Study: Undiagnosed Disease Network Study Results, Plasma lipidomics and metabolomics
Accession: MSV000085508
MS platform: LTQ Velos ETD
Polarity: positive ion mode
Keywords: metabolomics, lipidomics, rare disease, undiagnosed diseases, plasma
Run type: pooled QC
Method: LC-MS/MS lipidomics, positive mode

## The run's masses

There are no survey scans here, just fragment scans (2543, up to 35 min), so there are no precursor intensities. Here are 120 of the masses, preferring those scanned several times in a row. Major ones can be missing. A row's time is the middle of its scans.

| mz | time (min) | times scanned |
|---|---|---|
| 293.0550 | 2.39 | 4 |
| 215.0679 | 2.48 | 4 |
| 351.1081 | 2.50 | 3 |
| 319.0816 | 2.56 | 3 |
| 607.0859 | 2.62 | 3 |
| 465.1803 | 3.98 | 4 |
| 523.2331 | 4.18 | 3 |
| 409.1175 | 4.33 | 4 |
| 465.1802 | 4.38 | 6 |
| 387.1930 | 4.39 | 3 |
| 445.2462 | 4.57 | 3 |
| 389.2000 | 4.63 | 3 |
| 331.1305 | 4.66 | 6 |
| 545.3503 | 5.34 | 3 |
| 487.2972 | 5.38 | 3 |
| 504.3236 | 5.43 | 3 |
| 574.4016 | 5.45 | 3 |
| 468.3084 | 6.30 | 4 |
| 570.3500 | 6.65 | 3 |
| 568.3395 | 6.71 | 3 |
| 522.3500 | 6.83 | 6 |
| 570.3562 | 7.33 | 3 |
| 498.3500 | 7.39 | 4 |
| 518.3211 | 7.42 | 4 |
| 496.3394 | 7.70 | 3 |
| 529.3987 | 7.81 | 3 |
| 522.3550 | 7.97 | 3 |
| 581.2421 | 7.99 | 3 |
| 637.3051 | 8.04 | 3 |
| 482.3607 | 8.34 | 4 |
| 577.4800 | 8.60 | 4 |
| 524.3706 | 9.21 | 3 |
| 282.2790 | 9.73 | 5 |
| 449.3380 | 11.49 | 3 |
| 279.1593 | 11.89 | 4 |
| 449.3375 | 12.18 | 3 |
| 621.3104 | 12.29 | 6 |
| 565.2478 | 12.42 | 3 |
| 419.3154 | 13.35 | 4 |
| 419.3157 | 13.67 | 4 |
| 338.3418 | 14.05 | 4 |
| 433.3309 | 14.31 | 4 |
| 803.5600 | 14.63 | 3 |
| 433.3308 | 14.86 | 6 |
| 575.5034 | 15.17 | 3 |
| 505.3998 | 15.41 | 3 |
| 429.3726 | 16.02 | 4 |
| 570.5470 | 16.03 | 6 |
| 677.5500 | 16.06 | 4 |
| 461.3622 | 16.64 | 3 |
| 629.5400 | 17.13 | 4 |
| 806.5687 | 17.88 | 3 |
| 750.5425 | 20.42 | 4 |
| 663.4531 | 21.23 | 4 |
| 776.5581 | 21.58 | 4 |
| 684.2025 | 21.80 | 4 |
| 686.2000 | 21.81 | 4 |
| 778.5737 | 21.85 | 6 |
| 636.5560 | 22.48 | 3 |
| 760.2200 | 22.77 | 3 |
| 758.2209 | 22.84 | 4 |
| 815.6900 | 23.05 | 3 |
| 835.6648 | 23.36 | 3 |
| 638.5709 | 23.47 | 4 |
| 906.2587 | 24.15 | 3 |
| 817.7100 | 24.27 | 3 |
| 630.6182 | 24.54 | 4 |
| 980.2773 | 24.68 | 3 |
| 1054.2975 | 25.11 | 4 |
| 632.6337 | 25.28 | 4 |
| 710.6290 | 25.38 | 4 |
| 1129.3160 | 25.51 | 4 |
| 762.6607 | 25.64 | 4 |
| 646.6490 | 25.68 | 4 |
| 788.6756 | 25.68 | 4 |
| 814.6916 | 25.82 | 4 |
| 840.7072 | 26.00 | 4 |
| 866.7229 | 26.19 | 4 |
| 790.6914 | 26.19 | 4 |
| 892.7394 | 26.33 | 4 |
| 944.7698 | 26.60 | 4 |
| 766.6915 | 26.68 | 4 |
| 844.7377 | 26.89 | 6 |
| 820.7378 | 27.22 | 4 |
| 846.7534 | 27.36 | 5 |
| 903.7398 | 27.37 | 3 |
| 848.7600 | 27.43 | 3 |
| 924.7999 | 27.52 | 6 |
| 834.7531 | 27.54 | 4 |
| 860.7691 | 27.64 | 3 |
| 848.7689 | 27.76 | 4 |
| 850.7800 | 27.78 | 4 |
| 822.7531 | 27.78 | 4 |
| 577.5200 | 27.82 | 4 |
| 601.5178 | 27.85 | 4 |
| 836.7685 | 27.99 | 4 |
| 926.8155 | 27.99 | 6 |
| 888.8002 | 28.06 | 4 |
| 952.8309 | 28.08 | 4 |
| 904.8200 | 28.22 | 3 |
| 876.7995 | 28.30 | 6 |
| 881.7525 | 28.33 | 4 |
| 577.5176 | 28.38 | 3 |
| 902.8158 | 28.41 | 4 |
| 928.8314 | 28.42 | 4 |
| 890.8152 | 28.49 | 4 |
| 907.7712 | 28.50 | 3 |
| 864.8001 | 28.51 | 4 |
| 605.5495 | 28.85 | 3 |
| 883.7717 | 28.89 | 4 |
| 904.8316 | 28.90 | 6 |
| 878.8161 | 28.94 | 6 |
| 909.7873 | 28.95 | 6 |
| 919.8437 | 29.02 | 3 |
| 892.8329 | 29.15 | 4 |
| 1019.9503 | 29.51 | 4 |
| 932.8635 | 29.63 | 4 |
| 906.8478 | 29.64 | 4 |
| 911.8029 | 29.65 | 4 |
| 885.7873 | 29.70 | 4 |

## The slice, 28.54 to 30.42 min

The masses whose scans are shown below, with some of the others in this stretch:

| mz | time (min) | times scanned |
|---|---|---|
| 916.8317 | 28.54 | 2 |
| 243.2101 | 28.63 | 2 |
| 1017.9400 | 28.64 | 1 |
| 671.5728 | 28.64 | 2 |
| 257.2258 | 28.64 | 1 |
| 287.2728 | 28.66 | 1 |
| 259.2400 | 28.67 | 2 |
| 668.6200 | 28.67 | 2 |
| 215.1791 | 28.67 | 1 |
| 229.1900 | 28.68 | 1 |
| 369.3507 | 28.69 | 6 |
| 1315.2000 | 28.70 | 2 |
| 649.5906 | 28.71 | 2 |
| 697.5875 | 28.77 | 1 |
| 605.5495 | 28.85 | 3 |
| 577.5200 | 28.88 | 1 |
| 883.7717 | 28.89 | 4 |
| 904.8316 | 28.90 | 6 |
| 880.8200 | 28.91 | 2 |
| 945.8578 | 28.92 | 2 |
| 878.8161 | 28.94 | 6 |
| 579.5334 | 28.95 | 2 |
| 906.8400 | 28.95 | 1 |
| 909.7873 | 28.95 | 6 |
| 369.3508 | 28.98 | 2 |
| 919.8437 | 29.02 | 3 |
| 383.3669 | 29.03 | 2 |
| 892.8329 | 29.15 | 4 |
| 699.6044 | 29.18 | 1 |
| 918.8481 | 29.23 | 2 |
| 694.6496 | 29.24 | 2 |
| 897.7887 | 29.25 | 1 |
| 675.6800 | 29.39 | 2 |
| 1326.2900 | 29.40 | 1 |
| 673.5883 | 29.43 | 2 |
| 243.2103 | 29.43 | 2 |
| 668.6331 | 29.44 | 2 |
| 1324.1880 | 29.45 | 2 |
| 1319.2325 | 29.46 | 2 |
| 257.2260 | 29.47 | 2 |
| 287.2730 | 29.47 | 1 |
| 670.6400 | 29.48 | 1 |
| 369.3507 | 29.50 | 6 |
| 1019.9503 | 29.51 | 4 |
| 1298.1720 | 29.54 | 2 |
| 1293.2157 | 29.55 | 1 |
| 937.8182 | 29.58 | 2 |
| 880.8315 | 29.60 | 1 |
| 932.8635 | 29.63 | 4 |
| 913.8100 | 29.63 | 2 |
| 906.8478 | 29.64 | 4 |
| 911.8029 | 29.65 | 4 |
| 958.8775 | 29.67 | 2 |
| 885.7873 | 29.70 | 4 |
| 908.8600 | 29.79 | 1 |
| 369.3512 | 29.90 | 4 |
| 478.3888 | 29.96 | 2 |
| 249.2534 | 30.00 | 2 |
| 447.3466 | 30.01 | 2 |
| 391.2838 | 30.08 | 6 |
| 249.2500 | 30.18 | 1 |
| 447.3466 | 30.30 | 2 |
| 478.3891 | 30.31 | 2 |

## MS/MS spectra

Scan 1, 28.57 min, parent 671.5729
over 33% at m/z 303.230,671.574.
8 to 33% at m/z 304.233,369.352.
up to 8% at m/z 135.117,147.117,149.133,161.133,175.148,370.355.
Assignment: [M+Na]+ of C45H76O2. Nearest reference: CE 18:2; the fit is partial. Compound class: cholesteryl ester.
Assigned peaks:
- 671.574: C45H76NaO2+ (precursor)
- 369.352: C27H45+
- 303.230: C18H32NaO2+
- 161.133: C12H17+

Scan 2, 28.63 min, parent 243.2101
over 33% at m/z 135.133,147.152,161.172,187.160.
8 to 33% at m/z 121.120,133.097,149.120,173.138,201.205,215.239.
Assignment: Ion formula C18H27+; adduct and structure open. A better scan would help confirm this. Much of the strong signal is not assigned to this ion.

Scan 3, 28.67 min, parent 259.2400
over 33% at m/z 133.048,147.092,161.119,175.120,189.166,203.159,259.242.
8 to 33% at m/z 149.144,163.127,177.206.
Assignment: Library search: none. Formula: undetermined.

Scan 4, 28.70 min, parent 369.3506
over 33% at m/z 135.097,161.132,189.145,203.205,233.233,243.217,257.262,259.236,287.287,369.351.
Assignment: Ion formula C27H45+; adduct and structure open. A better scan would help confirm this. Much of the strong signal is not assigned to this ion.

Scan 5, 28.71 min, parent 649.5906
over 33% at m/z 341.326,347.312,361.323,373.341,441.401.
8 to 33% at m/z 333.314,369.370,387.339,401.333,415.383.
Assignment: Appears at about the same time as scan 1, and the two masses fit one molecule, C45H76O2, as [M+Na]+ there and [M+H]+ here. So this ion is probably C45H77O2+.

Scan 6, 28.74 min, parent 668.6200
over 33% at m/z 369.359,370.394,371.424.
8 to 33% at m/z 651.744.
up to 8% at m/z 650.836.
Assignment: Tentative composition C41H82NO5+. A better scan would help confirm this.

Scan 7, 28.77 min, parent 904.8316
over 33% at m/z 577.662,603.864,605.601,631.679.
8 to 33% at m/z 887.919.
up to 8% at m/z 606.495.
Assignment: Tentative composition C57H110NO6+. Much of the strong signal is not assigned to this ion.

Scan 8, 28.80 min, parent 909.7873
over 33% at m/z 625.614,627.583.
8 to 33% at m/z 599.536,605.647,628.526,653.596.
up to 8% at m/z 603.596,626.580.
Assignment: Ion formula C57H106NaO6+; adduct and structure open. A better scan would help confirm this.

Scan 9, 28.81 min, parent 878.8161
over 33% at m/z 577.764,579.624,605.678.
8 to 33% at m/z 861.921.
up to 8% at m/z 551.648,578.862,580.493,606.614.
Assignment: Tentative composition C55H108NO6+.

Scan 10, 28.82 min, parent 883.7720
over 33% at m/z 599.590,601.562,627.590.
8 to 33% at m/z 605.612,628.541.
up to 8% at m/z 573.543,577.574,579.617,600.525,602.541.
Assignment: Ion formula C55H104NaO6+; adduct and structure open. A better scan would help confirm this.

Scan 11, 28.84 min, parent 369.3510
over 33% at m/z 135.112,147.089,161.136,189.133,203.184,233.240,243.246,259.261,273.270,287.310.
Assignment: Ion formula C27H45+; adduct and structure open. A better scan would help confirm this. Much of the strong signal is not assigned to this ion.

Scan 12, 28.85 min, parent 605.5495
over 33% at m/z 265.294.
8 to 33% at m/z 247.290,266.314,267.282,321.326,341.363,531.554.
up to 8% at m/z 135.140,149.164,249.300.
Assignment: Ion formula C39H73O4+; adduct and structure open. A better scan would help confirm this.

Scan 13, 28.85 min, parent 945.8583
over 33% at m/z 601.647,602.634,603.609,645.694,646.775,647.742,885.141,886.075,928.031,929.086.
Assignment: Tentative composition C59H113N2O6+. Another ion of the same compound would help confirm this.

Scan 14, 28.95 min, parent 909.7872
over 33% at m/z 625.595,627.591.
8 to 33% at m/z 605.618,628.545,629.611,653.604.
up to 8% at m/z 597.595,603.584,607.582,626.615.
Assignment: Likely formula C57H106O6 ([M+Na]+, ion C57H106NaO6+). (p = 0.89). Likely class: Glycerolipids. A better scan would help confirm this.
Assigned peaks:
- 627.591: C39H79O5+
- 607.582: C43H75O+

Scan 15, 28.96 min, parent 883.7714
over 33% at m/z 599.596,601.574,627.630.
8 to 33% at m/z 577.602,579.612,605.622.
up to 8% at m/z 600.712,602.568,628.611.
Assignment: Likely formula C55H104O6 ([M+Na]+, ion C55H104NaO6+). (p = 0.92). Likely class: Glycerolipids. A better scan would help confirm this.
Assigned peaks:
- 627.630: C40H83O4+
- 605.622: C41H81O2+
- 599.596: C38H79O4+

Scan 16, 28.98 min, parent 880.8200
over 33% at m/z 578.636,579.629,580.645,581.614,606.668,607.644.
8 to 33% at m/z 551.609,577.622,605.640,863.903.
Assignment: Tentative composition C55H108NO6+. What was isolated is the M+2 isotope of that ion.

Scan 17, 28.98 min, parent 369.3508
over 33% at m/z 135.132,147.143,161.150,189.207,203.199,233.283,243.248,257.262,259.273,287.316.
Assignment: Ion formula C27H45+; adduct and structure open. A better scan would help confirm this. Much of the strong signal is not assigned to this ion.

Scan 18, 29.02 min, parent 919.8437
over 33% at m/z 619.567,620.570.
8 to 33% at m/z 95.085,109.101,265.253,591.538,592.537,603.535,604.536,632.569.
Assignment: Tentative composition C57H111N2O6+. Another ion of the same compound would help confirm this. (p = 0.69).
Assigned peaks:
- 619.567: C40H75O4+
- 603.535: C39H71O4+
- 265.253: C18H33O+
- 109.101: C8H13+
- 95.085: C7H11+

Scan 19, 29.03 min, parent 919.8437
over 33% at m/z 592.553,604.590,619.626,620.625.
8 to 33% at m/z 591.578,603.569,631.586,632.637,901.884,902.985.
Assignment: Tentative composition C57H111N2O6+. Another ion of the same compound would help confirm this.

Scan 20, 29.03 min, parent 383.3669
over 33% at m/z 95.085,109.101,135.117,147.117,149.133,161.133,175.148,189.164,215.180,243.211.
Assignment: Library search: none. Ranked ion formulas (unconfirmed): C28H47+ 0.87. If C28H47+: assigned ions: 243.211 C18H27+, 215.180 C16H23+, 189.164 C14H21+, 175.148 C13H19+, 161.133 C12H17+, 149.133 C11H17+, 147.117 C11H15+, 135.117 C10H15+, 109.101 C8H13+, 95.085 C7H11+.

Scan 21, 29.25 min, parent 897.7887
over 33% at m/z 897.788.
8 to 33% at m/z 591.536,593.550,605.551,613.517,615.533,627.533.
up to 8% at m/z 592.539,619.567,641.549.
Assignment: Likely formula C56H106O6 ([M+Na]+, ion C56H106NaO6+). (p = 0.82). Likely class: Glycerolipids.
Assigned peaks:
- 897.788: C56H106NaO6+ (precursor)
- 641.549: C40H74NaO4+
- 627.533: C39H72NaO4+
- 619.567: C40H75O4+
- 613.517: C38H70NaO4+
- 605.551: C39H73O4+
- 591.536: C38H71O4+

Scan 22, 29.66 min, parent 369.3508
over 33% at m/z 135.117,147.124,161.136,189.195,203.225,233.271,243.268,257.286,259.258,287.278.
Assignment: Ion formula C27H45+; adduct and structure open. A better scan would help confirm this. Much of the strong signal is not assigned to this ion.

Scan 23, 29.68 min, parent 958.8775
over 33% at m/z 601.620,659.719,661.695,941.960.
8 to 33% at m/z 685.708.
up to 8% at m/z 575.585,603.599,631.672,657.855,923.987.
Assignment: Tentative composition C61H116NO6+.

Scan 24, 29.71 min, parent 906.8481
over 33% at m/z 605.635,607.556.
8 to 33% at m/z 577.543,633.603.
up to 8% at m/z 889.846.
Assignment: Ion formula C57H112NO6+; adduct and structure open. A better scan would help confirm this.

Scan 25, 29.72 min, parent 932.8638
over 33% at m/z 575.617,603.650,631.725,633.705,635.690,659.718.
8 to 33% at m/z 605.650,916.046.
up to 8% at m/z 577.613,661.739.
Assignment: Tentative composition C59H114NO6+.

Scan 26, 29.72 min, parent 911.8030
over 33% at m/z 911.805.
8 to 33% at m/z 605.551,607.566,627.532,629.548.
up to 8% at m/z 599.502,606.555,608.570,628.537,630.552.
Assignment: Likely formula C57H108O6 ([M+Na]+, ion C57H108NaO6+). (p = 0.87). Likely class: Glycerolipids.
Assigned peaks:
- 911.805: C57H108NaO6+ (precursor)
- 627.532: C39H72NaO4+
- 607.566: C39H75O4+
- 605.551: C39H73O4+
- 599.502: C37H68NaO4+

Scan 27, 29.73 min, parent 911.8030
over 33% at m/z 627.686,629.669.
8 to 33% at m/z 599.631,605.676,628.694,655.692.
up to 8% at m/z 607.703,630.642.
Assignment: Ion formula C57H108NaO6+; adduct and structure open. A better scan would help confirm this.

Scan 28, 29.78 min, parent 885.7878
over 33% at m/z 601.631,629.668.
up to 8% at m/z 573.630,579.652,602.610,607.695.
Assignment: Ion formula C55H106NaO6+; adduct and structure open. A better scan would help confirm this.

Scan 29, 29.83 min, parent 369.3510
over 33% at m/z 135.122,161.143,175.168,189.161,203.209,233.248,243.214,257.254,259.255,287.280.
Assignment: Tentative composition C27H45+. A better scan would help confirm this. Much of the strong signal is not assigned to this ion.

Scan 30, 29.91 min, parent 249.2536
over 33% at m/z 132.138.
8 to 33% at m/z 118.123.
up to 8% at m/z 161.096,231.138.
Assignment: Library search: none. Formula: undetermined. Small ions: 132.138 C7H18NO+, 118.123 C6H16NO+.

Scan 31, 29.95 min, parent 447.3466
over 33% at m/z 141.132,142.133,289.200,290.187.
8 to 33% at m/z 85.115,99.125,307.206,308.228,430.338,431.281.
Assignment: Tentative composition C28H47O4+. Much of the strong signal is not assigned to this ion.

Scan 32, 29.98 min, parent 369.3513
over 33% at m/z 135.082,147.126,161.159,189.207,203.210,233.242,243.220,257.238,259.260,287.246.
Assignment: Ion formula C27H45+; adduct and structure open. A better scan would help confirm this. Much of the strong signal is not assigned to this ion.

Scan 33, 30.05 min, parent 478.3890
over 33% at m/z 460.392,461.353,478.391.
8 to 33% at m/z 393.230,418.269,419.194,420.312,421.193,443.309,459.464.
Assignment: Tentative composition C29H52NO4+. A better scan would help confirm this.

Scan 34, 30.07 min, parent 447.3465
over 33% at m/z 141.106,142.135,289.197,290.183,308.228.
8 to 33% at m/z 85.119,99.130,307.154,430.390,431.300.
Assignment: Tentative composition C28H47O4+. A better scan would help confirm this. Much of the strong signal is not assigned to this ion.

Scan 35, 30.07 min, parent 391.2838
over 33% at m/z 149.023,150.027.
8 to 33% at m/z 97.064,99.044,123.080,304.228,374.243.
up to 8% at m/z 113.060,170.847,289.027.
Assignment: Likely formula C24H38O4 ([M+H]+, ion C24H39O4+). (p = 0.81). Likely class: Benzene and substituted derivatives.
Ranked candidates for C24H38O4 [M+H]+:
- Dioctyl Phthalate, CCCCCCCCOC(=O)c1ccccc1C(=O)OCCCCCCCC: 0.06
- Diisooctyl phthalate, CC(C)CCCCCOC(=O)c1ccccc1C(=O)OCCCCCC(C)C: 0.06
- Di-n-2-propylpentylphthalate, CCCC(CCC)COC(=O)c1ccccc1C(=O)OCC(CCC)CCC: 0.05
- not listed: 0.83
Assigned peaks:
- 149.023: C8H5O3+
- 123.080: C8H11O+
- 113.060: C6H9O2+
- 99.044: C5H7O2+
- 97.064: C6H9O+

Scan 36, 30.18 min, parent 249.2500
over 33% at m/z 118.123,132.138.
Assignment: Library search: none. Formula: undetermined.

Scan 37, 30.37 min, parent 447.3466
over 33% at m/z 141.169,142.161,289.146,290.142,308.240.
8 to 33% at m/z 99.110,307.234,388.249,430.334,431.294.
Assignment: Tentative composition C28H47O4+. A better scan would help confirm this. Much of the strong signal is not assigned to this ion.

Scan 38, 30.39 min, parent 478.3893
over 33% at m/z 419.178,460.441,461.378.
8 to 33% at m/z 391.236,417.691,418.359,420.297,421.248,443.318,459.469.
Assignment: Tentative composition C29H52NO4+. A better scan would help confirm this.

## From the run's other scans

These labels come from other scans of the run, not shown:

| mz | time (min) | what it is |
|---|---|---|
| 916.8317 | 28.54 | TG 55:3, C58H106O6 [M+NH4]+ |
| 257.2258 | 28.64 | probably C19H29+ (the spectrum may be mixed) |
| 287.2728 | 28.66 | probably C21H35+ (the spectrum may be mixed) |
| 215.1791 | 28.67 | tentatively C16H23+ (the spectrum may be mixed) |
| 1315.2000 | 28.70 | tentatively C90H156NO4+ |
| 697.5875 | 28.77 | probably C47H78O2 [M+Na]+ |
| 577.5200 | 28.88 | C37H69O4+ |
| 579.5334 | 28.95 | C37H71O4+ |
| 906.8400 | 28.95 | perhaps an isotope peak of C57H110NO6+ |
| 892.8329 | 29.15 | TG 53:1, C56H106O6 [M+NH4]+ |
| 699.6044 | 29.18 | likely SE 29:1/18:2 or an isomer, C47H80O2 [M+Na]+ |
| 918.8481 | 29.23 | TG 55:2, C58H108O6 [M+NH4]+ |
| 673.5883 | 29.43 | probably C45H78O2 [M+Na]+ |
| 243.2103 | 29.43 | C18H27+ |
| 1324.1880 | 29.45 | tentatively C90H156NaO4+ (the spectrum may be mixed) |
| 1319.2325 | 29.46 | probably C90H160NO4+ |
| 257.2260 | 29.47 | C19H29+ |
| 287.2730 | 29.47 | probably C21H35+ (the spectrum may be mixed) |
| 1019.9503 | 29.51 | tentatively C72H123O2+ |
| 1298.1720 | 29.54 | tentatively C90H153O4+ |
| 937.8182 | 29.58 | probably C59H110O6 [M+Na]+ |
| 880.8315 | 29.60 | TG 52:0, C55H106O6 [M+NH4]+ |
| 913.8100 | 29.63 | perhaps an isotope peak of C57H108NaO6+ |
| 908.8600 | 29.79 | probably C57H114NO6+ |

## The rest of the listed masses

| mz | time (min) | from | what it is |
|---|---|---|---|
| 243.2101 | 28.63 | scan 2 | probably C18H27+ (the spectrum may be mixed) |
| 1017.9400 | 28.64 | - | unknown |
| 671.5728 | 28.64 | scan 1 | tentatively CE 18:2 or an isomer, C45H76O2 [M+Na]+ |
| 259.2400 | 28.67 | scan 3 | unknown |
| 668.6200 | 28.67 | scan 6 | tentatively C41H82NO5+ |
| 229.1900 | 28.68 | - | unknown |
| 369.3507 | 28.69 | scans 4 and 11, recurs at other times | probably C27H45+ (the spectrum may be mixed) (perhaps background, or a peak's tail) |
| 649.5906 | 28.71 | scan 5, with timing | probably [M+H]+ of the molecule that gives 671.5728 (tentatively CE 18:2 or an isomer) |
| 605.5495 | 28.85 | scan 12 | probably C39H73O4+ |
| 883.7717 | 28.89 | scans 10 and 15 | probably C55H104O6 [M+Na]+ |
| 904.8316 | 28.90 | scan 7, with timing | probably [M+NH4]+ of the molecule that gives 909.7873 (C57H106O6) |
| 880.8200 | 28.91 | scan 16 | perhaps an isotope peak of C55H108NO6+ |
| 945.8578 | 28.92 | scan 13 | tentatively C59H113N2O6+ |
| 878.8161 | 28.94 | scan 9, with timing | probably [M+NH4]+ of the molecule that gives 883.7717 (C55H104O6) |
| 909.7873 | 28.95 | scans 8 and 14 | probably C57H106O6 [M+Na]+ |
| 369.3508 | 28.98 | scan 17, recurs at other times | probably C27H45+ (the spectrum may be mixed) (perhaps background, or a peak's tail) |
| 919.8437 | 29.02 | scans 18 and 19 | tentatively C57H111N2O6+ |
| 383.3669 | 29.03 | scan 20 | unknown |
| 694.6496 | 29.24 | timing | probably [M+NH4]+ of the molecule that gives 699.6044 (likely SE 29:1/18:2 or an isomer) |
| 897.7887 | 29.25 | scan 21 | probably C56H106O6 [M+Na]+ |
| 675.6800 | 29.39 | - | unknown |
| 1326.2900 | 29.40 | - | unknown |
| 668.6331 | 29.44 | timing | probably [M+NH4]+ of the molecule that gives 673.5883 (C45H78O2) |
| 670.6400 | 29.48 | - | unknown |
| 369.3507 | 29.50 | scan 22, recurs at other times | probably C27H45+ (the spectrum may be mixed) (perhaps background, or a peak's tail) |
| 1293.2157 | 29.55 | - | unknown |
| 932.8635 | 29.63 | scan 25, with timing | probably [M+NH4]+ of the molecule that gives 937.8182 (C59H110O6) |
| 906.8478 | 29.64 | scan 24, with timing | probably [M+NH4]+ of the molecule that gives 911.8029 (C57H108O6) |
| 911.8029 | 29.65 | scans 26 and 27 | probably C57H108O6 [M+Na]+ |
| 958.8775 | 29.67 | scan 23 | tentatively C61H116NO6+ |
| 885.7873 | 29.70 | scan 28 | probably C55H106NaO6+ |
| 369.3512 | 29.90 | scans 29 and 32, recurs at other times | tentatively C27H45+ (the spectrum may be mixed) (perhaps background, or a peak's tail) |
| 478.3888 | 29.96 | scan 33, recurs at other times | tentatively C29H52NO4+ (perhaps background, or a peak's tail) |
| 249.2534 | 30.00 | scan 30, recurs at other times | unknown (perhaps background, or a peak's tail) |
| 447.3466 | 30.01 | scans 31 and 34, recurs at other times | tentatively C28H47O4+ (the spectrum may be mixed) (perhaps background, or a peak's tail) |
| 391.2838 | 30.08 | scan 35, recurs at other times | probably C24H38O4 [M+H]+ (perhaps background, or a peak's tail) |
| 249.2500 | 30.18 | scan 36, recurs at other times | unknown (perhaps background, or a peak's tail) |
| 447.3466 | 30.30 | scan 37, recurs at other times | tentatively C28H47O4+ (the spectrum may be mixed) (perhaps background, or a peak's tail) |
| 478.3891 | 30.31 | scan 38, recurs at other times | tentatively C29H52NO4+ (perhaps background, or a peak's tail) |

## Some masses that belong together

- At 28.64 min, 2 masses probably come from one molecule, tentatively CE 18:2 or an isomer (C45H76O2): 671.5728 [M+Na]+ and 649.5906 [M+H]+.
- At 28.89 min, 2 masses probably come from one molecule, C55H104O6: 883.7717 [M+Na]+ and 878.8161 [M+NH4]+.
- At 28.95 min, 2 masses probably come from one molecule, C57H106O6: 909.7873 [M+Na]+ and 904.8316 [M+NH4]+.
- At 29.18 min, 2 masses probably come from one molecule, likely SE 29:1/18:2 or an isomer (C47H80O2): 699.6044 [M+Na]+ and 694.6496 [M+NH4]+.
- At 29.43 min, 2 masses probably come from one molecule, C45H78O2: 673.5883 [M+Na]+ and 668.6331 [M+NH4]+.
- At 29.58 min, 2 masses probably come from one molecule, C59H110O6: 937.8182 [M+Na]+ and 932.8635 [M+NH4]+.
- At 29.65 min, 2 masses probably come from one molecule, C57H108O6: 911.8029 [M+Na]+ and 906.8478 [M+NH4]+.